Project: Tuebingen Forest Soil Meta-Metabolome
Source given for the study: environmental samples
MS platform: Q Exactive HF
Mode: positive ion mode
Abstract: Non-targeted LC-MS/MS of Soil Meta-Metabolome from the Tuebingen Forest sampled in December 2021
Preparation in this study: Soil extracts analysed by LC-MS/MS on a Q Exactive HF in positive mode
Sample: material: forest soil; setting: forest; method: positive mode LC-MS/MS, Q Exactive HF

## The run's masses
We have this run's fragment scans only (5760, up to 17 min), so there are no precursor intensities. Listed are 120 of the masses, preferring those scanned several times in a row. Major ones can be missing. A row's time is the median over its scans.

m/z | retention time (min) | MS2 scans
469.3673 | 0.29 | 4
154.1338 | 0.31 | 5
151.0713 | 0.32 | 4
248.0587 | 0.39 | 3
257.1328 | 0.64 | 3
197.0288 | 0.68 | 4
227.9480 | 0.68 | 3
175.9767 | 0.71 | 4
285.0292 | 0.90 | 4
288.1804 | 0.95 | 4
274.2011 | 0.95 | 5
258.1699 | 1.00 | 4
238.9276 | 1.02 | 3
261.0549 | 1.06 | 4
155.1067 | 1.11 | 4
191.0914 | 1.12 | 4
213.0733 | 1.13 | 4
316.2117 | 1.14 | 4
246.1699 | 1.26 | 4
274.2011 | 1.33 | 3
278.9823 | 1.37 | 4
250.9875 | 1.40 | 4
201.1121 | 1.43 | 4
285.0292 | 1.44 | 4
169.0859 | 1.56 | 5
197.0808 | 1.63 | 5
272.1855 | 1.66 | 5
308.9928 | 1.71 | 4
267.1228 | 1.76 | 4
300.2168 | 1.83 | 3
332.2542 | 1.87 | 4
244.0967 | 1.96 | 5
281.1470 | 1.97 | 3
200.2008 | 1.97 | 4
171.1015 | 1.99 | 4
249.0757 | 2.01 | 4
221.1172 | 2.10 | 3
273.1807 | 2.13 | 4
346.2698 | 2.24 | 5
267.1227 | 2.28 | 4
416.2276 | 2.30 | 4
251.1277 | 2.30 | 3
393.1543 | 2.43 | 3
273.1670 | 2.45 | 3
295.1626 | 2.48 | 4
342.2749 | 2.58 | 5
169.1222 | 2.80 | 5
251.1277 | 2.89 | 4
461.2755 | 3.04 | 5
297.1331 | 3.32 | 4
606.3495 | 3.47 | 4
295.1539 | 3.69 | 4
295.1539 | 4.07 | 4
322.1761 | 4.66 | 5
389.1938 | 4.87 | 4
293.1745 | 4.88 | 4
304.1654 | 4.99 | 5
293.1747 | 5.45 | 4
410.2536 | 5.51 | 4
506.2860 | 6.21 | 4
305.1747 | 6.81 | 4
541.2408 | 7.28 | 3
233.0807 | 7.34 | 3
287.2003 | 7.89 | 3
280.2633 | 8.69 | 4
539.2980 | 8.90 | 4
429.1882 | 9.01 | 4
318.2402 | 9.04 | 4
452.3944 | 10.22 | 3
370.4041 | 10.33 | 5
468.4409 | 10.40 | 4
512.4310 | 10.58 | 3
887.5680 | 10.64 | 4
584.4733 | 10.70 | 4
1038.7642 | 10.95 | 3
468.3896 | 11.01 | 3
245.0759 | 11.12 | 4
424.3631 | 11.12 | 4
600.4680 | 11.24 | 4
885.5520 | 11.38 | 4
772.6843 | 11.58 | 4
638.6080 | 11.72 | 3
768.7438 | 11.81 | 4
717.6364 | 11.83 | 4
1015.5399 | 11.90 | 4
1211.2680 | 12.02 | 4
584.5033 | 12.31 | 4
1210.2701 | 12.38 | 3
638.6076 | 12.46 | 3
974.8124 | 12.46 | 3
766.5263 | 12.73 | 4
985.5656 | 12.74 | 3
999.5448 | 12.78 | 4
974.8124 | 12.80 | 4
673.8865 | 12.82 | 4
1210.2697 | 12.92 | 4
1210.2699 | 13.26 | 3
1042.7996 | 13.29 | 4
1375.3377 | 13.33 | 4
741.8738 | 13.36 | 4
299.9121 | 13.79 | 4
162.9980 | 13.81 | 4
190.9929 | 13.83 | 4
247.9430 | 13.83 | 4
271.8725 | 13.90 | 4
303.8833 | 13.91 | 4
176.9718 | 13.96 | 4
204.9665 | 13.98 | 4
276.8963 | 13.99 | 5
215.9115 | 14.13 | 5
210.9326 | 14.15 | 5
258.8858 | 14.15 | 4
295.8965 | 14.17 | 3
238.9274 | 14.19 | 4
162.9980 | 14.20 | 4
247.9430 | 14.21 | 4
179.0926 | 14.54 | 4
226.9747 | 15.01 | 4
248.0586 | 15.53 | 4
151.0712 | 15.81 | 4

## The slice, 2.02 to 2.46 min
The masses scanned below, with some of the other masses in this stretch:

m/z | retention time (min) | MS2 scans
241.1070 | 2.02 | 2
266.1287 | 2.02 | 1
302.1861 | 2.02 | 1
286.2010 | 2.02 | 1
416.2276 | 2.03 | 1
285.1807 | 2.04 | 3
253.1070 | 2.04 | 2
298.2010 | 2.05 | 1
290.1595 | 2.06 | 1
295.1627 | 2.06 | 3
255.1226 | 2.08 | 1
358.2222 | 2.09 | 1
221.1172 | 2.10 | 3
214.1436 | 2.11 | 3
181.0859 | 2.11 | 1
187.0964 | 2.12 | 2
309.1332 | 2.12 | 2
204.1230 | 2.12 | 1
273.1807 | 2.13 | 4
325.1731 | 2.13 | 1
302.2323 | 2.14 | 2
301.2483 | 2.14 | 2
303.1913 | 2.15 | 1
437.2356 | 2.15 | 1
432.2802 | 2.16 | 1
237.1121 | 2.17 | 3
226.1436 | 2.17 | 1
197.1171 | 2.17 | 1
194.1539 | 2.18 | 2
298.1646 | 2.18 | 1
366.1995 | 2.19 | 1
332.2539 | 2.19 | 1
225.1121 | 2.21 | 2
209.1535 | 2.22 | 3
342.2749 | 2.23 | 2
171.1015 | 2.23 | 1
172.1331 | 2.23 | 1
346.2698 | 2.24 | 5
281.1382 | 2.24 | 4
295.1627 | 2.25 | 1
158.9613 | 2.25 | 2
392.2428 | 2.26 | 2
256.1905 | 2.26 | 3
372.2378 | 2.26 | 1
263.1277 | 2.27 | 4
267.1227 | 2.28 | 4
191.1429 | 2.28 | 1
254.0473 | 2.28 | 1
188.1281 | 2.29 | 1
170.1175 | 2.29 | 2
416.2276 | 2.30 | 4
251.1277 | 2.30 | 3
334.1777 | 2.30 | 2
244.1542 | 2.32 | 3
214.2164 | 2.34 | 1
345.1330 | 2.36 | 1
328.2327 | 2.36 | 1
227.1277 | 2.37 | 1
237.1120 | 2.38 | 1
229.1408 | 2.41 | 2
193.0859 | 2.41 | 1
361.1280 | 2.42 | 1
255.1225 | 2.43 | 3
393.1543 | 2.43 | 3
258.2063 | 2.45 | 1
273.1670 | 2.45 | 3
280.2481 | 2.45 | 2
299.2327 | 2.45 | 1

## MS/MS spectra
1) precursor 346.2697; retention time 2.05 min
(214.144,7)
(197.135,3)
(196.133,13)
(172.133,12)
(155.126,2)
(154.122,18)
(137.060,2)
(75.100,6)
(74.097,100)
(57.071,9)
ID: Candidate ion formulas, none certain: C17H36N3O4+, score 0.52. Assuming C17H36N3O4+: fragments: 214.144 C11H20NO3+, 172.133 C9H18NO2+, 154.122 C9H16NO+, 74.097 C4H12N+, 57.071 C4H9+.

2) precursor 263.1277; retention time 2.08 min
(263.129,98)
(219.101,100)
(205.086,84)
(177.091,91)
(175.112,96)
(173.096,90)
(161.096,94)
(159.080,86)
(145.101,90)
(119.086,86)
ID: Composition C15H19O4+; not identified further. Estimated probability 1.00.
Peaks:
- 263.129 = C15H19O4+ (precursor)
- 205.086 = C12H13O3+
- 177.091 = C11H13O2+
- 175.112 = C12H15O+
- 173.096 = C12H13O+
- 161.096 = C11H13O+
- 159.080 = C11H11O+
- 119.086 = C9H11+

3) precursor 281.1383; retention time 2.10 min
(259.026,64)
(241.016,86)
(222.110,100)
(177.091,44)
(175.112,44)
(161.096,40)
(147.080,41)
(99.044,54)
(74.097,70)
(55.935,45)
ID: By mass alone: 161.096 C11H13O+, 99.044 C5H7O2+, 74.097 C4H12N+.

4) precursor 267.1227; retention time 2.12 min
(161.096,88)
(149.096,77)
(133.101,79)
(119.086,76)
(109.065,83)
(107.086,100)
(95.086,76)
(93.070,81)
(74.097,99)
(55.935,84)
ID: Ion C14H19O5+, likely [M+H]+ of C14H18O5; structure open. Estimated probability 0.83.
Peaks:
- 161.096 = C11H13O+
- 119.086 = C9H11+
- 109.065 = C7H9O+
- 107.086 = C8H11+
- 95.086 = C7H11+
- 93.070 = C7H9+

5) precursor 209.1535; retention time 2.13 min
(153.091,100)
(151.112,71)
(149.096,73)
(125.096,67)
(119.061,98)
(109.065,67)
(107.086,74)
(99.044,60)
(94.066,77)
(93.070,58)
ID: Ion C13H21O2+, likely [M+H]+ of C13H20O2; structure open. Estimated probability 0.98.
Peaks:
- 153.091 = C9H13O2+
- 151.112 = C10H15O+
- 125.096 = C8H13O+
- 109.065 = C7H9O+
- 107.086 = C8H11+
- 99.044 = C5H7O2+
- 93.070 = C7H9+

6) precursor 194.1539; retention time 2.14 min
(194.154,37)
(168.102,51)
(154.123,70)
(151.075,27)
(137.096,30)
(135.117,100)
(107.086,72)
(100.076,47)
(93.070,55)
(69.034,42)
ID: Composition C12H20NO+; not identified further. Estimated probability 0.99.
Peaks:
- 194.154 = C12H20NO+ (precursor)
- 154.123 = C9H16NO+
- 137.096 = C9H13O+
- 135.117 = C10H15+
- 107.086 = C8H11+
- 100.076 = C5H10NO+
- 93.070 = C7H9+
- 69.034 = C4H5O+

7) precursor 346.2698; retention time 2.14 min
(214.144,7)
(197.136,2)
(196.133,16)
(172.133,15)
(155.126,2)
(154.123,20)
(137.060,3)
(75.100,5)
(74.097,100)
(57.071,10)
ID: By mass alone: 172.133 C9H18NO2+, 154.123 C9H16NO+, 74.097 C4H12N+. Candidate ion formulas, none certain: C17H36N3O4+, score 0.48.

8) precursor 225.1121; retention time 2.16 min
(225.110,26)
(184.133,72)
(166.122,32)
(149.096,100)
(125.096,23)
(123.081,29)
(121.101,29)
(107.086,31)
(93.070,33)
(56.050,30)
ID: Composition C12H17O4+; not identified further. Estimated probability 0.99.
Peaks:
- 225.110 = C12H17O4+ (precursor)
- 125.096 = C8H13O+
- 107.086 = C8H11+
- 93.070 = C7H9+

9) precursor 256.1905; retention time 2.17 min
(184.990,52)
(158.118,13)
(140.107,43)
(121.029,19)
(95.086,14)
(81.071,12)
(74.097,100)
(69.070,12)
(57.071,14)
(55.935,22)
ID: Composition C14H26NO3+; not identified further. Estimated probability 0.99.
Peaks:
- 158.118 = C8H16NO2+
- 121.029 = C7H5O2+
- 95.086 = C7H11+
- 81.071 = C6H9+
- 69.070 = C5H9+
- 57.071 = C4H9+

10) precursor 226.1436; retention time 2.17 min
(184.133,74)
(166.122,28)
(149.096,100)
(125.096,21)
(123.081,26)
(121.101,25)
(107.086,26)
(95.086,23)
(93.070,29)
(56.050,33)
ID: Composition C12H20NO3+; not identified further. Estimated probability 0.97.
Peaks:
- 184.133 = C10H18NO2+
- 166.122 = C10H16NO+
- 125.096 = C8H13O+
- 107.086 = C8H11+
- 95.086 = C7H11+
- 93.070 = C7H9+
- 56.050 = C3H6N+

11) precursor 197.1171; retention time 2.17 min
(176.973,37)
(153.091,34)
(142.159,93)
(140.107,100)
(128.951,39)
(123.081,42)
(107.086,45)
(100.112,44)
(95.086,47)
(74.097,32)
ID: Ion C11H17O3+, likely [M+H]+ of C11H16O3; structure open. Estimated probability 0.84.
Peaks:
- 153.091 = C9H13O2+
- 107.086 = C8H11+
- 95.086 = C7H11+

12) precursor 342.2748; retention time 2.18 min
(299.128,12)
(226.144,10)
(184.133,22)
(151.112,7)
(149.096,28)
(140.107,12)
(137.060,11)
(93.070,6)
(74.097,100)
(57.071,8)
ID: Candidate ion formulas, none certain: C18H36N3O3+, score 0.58. Top candidate: [M+H]+ of C18H35N3O3. Assuming C18H36N3O3+: peaks explained: 226.144 C12H20NO3+, 184.133 C10H18NO2+, 151.112 C10H15O+, 140.107 C8H14NO+, 137.060 C8H9O2+, 93.070 C7H9+, 74.097 C4H12N+, 57.071 C4H9+.

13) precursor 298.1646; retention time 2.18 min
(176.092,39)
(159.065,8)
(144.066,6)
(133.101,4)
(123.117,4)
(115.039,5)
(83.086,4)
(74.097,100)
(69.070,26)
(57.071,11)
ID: Composition C15H24NO5+; not identified further. Estimated probability 0.99.
Peaks:
- 176.092 = C7H14NO4+
- 159.065 = C7H11O4+
- 123.117 = C9H15+
- 115.039 = C5H7O3+
- 83.086 = C6H11+
- 69.070 = C5H9+
- 57.071 = C4H9+

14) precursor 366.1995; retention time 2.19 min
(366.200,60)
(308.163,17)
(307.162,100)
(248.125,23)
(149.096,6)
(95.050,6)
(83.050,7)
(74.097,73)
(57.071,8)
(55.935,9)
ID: By mass alone: 95.050 C6H7O+, 83.050 C5H7O+, 74.097 C4H12N+.

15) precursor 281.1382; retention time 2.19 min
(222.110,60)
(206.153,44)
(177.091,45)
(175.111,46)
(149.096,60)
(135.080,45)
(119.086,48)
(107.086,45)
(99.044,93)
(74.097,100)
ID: Neutral losses: C6H10O5 to 119.086. By mass alone: 119.086 C9H11+, 107.086 C8H11+, 99.044 C5H7O2+, 74.097 C4H12N+.

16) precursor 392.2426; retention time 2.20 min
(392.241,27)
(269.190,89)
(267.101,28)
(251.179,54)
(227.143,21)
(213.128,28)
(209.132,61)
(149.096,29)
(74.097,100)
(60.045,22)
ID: Composition C22H34NO5+; not identified further. Estimated probability 0.98.
Peaks:
- 392.241 = C22H34NO5+ (precursor)
- 269.190 = C19H25O+
- 213.128 = C15H17O+
- 209.132 = C16H17+

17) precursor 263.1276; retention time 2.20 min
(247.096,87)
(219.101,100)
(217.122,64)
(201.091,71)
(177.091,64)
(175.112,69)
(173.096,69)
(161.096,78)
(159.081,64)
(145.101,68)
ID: Composition C15H19O4+; not identified further. Estimated probability 1.00.
Peaks:
- 219.101 = C13H15O3+
- 217.122 = C14H17O2+
- 201.091 = C13H13O2+
- 177.091 = C11H13O2+
- 175.112 = C12H15O+
- 173.096 = C12H13O+
- 161.096 = C11H13O+
- 159.081 = C11H11O+

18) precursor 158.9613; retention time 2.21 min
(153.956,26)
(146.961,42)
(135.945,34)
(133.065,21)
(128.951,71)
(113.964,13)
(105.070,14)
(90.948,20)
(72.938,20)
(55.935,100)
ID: Likely salt cluster ion. Estimated probability 0.80.

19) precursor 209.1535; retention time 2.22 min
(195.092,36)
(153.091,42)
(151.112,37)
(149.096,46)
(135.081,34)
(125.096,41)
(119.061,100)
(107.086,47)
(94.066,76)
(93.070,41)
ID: Ion C13H21O2+, likely [M+H]+ of C13H20O2; structure open. Estimated probability 0.98.
Peaks:
- 153.091 = C9H13O2+
- 151.112 = C10H15O+
- 125.096 = C8H13O+
- 107.086 = C8H11+
- 93.070 = C7H9+

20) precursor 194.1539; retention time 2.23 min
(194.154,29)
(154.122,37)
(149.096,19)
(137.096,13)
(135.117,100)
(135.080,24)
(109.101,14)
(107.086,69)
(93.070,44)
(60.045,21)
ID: Composition C12H20NO+; not identified further. Estimated probability 0.99.
Peaks:
- 194.154 = C12H20NO+ (precursor)
- 154.122 = C9H16NO+
- 137.096 = C9H13O+
- 135.117 = C10H15+
- 109.101 = C8H13+
- 107.086 = C8H11+
- 93.070 = C7H9+
- 60.045 = C2H6NO+

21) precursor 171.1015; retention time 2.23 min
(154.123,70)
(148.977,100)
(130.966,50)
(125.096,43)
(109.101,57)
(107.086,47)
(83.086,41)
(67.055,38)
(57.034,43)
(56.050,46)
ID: Composition C9H15O3+; not identified further.

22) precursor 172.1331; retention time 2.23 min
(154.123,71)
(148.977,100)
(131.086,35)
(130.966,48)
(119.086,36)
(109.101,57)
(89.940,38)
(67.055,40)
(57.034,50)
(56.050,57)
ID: Ion C9H18NO2+, likely [M+H]+ of C9H17NO2; structure open.

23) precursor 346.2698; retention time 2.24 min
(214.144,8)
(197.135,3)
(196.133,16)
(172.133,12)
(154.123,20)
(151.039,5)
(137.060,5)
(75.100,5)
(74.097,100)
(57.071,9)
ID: By mass alone: 172.133 C9H18NO2+, 154.123 C9H16NO+, 74.097 C4H12N+. Candidate ion formulas, none certain: C17H36N3O4+, score 0.41.

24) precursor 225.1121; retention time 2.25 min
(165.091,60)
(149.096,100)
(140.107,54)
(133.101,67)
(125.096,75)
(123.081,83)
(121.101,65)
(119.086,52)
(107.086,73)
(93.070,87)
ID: Composition C12H17O4+; not identified further. Estimated probability 0.99.
Peaks:
- 165.091 = C10H13O2+
- 125.096 = C8H13O+
- 119.086 = C9H11+
- 107.086 = C8H11+
- 93.070 = C7H9+

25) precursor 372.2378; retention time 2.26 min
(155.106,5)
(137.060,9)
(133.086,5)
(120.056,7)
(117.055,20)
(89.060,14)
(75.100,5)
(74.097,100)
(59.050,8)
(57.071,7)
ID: Composition C19H34NO6+; not identified further. Estimated probability 0.97.
Peaks:
- 155.106 = C9H15O2+
- 137.060 = C8H9O2+
- 117.055 = C5H9O3+
- 89.060 = C4H9O2+
- 59.050 = C3H7O+
- 57.071 = C4H9+

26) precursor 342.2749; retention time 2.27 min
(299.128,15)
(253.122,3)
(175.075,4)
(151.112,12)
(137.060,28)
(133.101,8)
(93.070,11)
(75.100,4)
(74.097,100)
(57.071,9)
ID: By mass alone: 151.112 C10H15O+, 93.070 C7H9+, 74.097 C4H12N+. Candidate ion formulas, none certain: C18H36N3O3+, score 0.46.

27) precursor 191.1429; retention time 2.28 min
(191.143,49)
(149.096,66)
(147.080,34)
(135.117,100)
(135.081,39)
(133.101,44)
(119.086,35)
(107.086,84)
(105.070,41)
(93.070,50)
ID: Elutes with scan 5, and the two masses fit one molecule, C13H20O2, as [M+H]+ there and [M+H-H2O]+ here. The ion is then C13H19O+.
Peaks:
- 191.143 = C13H19O+ (precursor)
- 135.117 = C10H15+
- 119.086 = C9H11+
- 107.086 = C8H11+
- 105.070 = C8H9+
- 93.070 = C7H9+

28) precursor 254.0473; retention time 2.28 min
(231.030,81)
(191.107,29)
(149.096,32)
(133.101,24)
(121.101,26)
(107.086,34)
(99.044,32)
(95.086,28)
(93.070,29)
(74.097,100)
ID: By mass alone: 107.086 C8H11+, 99.044 C5H7O2+, 95.086 C7H11+, 93.070 C7H9+.

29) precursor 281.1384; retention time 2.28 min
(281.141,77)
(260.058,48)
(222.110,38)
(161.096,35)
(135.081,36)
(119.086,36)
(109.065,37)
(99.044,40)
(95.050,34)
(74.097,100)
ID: Neutral losses: C6H10O5 to 119.086. By mass alone: 119.086 C9H11+, 109.065 C7H9O+, 99.044 C5H7O2+, 95.050 C6H7O+, 74.097 C4H12N+.

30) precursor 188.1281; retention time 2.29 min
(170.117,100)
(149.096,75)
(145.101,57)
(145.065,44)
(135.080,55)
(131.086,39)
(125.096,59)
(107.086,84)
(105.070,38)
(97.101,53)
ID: Ion C9H18NO3+, likely [M+H]+ of C9H17NO3; structure open. Estimated probability 0.79.
Candidates for C9H17NO3 [M+H]+, with the chance of each:
- 8-amino-7-oxononanoic acid, CC(N)C(=O)CCCCCC(=O)O (0.20)
- 9-amino-9-oxononanoic acid, NC(=O)CCCCCCCC(=O)O (0.10)
- 9-amino-8-oxononanoic acid, NCC(=O)CCCCCCC(=O)O (0.03)
- something else (0.67)
Peaks:
- 170.117 = C9H16NO2+
- 125.096 = C8H13O+
- 107.086 = C8H11+
- 105.070 = C8H9+
- 97.101 = C7H13+

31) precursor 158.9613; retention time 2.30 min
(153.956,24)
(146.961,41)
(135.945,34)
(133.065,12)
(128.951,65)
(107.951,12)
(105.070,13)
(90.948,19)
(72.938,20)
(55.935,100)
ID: Likely salt cluster ion. Estimated probability 0.80.

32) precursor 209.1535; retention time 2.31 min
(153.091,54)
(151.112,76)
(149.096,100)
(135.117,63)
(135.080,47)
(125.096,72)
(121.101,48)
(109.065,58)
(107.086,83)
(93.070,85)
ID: Composition C13H21O2+; not identified further. Estimated probability 1.00.
Peaks:
- 153.091 = C9H13O2+
- 151.112 = C10H15O+
- 135.117 = C10H15+
- 125.096 = C8H13O+
- 109.065 = C7H9O+
- 107.086 = C8H11+
- 93.070 = C7H9+

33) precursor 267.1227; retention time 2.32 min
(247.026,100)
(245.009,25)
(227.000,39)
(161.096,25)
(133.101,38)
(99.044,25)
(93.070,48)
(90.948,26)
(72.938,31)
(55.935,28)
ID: Ion C14H19O5+, likely [M+H]+ of C14H18O5; structure open. Estimated probability 0.85.
Peaks:
- 161.096 = C11H13O+
- 99.044 = C5H7O2+
- 93.070 = C7H9+

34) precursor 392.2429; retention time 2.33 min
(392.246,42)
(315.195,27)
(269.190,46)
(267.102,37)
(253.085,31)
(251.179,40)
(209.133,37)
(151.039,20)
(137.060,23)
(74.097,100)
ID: Composition C22H34NO5+; not identified further. Estimated probability 0.98.
Peaks:
- 392.246 = C22H34NO5+ (precursor)
- 269.190 = C19H25O+
- 251.179 = C19H23+
- 209.133 = C16H17+
- 151.039 = C8H7O3+
- 137.060 = C8H9O2+

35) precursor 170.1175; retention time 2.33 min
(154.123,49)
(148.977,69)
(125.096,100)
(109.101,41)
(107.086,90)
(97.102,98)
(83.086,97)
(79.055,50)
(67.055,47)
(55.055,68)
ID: Appears at about the same time as scan 30, and the two masses fit one molecule, C9H17NO3, as [M+H]+ there and [M+H-H2O]+ here. The ion is then C9H16NO2+.
Peaks:
- 125.096 = C8H13O+
- 109.101 = C8H13+
- 107.086 = C8H11+
- 97.102 = C7H13+
- 83.086 = C6H11+
- 79.055 = C6H7+
- 67.055 = C5H7+
- 55.055 = C4H7+

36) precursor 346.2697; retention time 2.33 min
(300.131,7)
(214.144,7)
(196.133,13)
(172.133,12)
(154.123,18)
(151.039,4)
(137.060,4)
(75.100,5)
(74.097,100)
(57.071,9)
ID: By mass alone: 172.133 C9H18NO2+, 154.123 C9H16NO+, 74.097 C4H12N+. Candidate ion formulas, none certain: C17H36N3O4+, score 0.48.

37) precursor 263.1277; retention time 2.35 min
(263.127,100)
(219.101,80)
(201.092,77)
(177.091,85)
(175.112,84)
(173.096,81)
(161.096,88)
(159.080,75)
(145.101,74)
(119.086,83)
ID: Composition C15H19O4+; not identified further. Estimated probability 1.00.
Peaks:
- 263.127 = C15H19O4+ (precursor)
- 219.101 = C13H15O3+
- 201.092 = C13H13O2+
- 177.091 = C11H13O2+
- 175.112 = C12H15O+
- 173.096 = C12H13O+
- 161.096 = C11H13O+
- 159.080 = C11H11O+
- 119.086 = C9H11+

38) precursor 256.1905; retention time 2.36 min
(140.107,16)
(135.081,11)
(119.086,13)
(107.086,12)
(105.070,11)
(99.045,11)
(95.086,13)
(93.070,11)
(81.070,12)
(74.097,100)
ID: Composition C14H26NO3+; not identified further. Estimated probability 0.99.
Peaks:
- 119.086 = C9H11+
- 107.086 = C8H11+
- 105.070 = C8H9+
- 99.045 = C5H7O2+
- 95.086 = C7H11+
- 93.070 = C7H9+
- 81.070 = C6H9+

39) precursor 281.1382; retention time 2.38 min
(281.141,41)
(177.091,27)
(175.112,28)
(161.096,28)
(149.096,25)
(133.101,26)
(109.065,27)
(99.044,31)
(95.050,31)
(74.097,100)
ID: Ion C15H21O5+, likely [M+H]+ of C15H20O5; structure open. Estimated probability 0.86.
Peaks:
- 281.141 = C15H21O5+ (precursor)
- 177.091 = C11H13O2+
- 175.112 = C12H15O+
- 161.096 = C11H13O+
- 109.065 = C7H9O+
- 99.044 = C5H7O2+
- 95.050 = C6H7O+

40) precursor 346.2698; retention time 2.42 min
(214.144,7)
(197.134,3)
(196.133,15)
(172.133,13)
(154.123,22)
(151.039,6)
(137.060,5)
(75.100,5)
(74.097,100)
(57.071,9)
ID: By mass alone: 172.133 C9H18NO2+, 154.123 C9H16NO+, 74.097 C4H12N+. Candidate ion formulas, none certain: C17H36N3O4+, score 0.30.

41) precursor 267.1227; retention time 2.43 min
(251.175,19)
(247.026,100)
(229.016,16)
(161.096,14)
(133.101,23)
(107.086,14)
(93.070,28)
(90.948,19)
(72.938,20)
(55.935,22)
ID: Tentative composition C14H19O5+. The call may need more than this one scan. Some main peaks are unassigned, so the spectrum may be mixed.

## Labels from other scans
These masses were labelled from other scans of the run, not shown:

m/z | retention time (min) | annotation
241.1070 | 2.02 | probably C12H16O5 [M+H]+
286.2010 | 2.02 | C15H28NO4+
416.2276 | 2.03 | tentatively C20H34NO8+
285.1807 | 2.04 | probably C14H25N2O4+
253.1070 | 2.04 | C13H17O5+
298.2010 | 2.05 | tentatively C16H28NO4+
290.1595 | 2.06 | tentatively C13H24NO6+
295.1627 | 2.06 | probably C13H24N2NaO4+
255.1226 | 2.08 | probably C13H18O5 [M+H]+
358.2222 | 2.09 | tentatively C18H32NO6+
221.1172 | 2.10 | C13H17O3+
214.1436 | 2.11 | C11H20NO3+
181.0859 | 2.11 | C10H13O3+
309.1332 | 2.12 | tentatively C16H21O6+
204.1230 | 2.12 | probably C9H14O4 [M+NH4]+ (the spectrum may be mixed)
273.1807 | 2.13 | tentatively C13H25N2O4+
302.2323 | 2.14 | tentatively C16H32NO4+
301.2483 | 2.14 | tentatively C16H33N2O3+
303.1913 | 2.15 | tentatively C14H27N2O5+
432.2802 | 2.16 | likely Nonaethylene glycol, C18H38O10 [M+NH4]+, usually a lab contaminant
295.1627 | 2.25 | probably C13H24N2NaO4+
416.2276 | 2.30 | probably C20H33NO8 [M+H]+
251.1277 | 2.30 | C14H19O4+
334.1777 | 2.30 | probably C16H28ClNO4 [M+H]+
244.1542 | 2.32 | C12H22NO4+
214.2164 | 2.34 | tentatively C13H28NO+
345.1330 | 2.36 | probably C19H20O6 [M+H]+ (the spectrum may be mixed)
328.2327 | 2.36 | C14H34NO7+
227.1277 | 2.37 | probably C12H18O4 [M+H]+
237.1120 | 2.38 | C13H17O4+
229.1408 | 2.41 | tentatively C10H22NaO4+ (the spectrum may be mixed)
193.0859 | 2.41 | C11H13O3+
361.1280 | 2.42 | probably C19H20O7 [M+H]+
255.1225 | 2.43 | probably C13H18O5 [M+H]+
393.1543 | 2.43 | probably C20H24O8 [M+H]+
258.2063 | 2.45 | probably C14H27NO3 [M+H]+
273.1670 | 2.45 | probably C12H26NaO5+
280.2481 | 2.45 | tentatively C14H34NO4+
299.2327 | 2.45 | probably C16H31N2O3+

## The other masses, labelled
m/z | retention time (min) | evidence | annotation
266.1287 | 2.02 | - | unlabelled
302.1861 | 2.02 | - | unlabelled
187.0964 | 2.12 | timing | probably [M+H]+ of the molecule that gives 204.1230 (C9H14O4)
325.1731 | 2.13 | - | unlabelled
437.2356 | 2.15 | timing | probably [M+Na]+ of the molecule that gives 432.2802 (likely Nonaethylene glycol), usually a lab contaminant
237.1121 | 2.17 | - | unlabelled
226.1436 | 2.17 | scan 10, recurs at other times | C12H20NO3+ (perhaps background, or a peak's tail)
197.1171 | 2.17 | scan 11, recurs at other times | probably C11H16O3 [M+H]+ (perhaps background, or a peak's tail)
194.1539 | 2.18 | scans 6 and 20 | C12H20NO+
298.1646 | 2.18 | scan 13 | C15H24NO5+
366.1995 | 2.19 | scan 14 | unlabelled
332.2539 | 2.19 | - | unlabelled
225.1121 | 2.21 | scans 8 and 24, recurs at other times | C12H17O4+ (perhaps background, or a peak's tail)
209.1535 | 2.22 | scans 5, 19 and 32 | probably C13H20O2 [M+H]+
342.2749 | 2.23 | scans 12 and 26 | unlabelled
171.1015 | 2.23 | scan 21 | probably C9H15O3+
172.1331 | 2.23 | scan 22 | probably C9H17NO2 [M+H]+
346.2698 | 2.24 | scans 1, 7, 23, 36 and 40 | unlabelled
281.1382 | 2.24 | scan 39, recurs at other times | probably C15H20O5 [M+H]+ (perhaps background, or a peak's tail)
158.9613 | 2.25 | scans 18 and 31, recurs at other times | probably a salt cluster ion (perhaps background, or a peak's tail)
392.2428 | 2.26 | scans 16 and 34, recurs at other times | C22H34NO5+ (perhaps background, or a peak's tail)
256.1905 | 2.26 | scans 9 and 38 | C14H26NO3+
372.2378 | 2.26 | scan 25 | C19H34NO6+
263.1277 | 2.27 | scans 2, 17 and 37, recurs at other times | C15H19O4+ (perhaps background, or a peak's tail)
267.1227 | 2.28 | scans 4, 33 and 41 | probably C14H18O5 [M+H]+
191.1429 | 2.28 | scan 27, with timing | probably [M+H-H2O]+ of the molecule that gives 209.1535 (C13H20O2)
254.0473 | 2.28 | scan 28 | unlabelled
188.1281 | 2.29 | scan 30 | probably C9H17NO3 [M+H]+
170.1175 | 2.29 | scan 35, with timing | probably [M+H-H2O]+ of the molecule that gives 188.1281 (C9H17NO3)

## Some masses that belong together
- At 2.12 min, 2 masses probably come from one molecule, C9H14O4: 204.1230 [M+NH4]+ and 187.0964 [M+H]+.
- At 2.16 min, 2 masses probably come from one molecule, likely Nonaethylene glycol (C18H38O10), usually a lab contaminant: 432.2802 [M+NH4]+ and 437.2356 [M+Na]+.
- At 2.22 min, 2 masses probably come from one molecule, C13H20O2: 209.1535 [M+H]+ and 191.1429 [M+H-H2O]+.
- At 2.29 min, 2 masses probably come from one molecule, C9H17NO3: 188.1281 [M+H]+ and 170.1175 [M+H-H2O]+.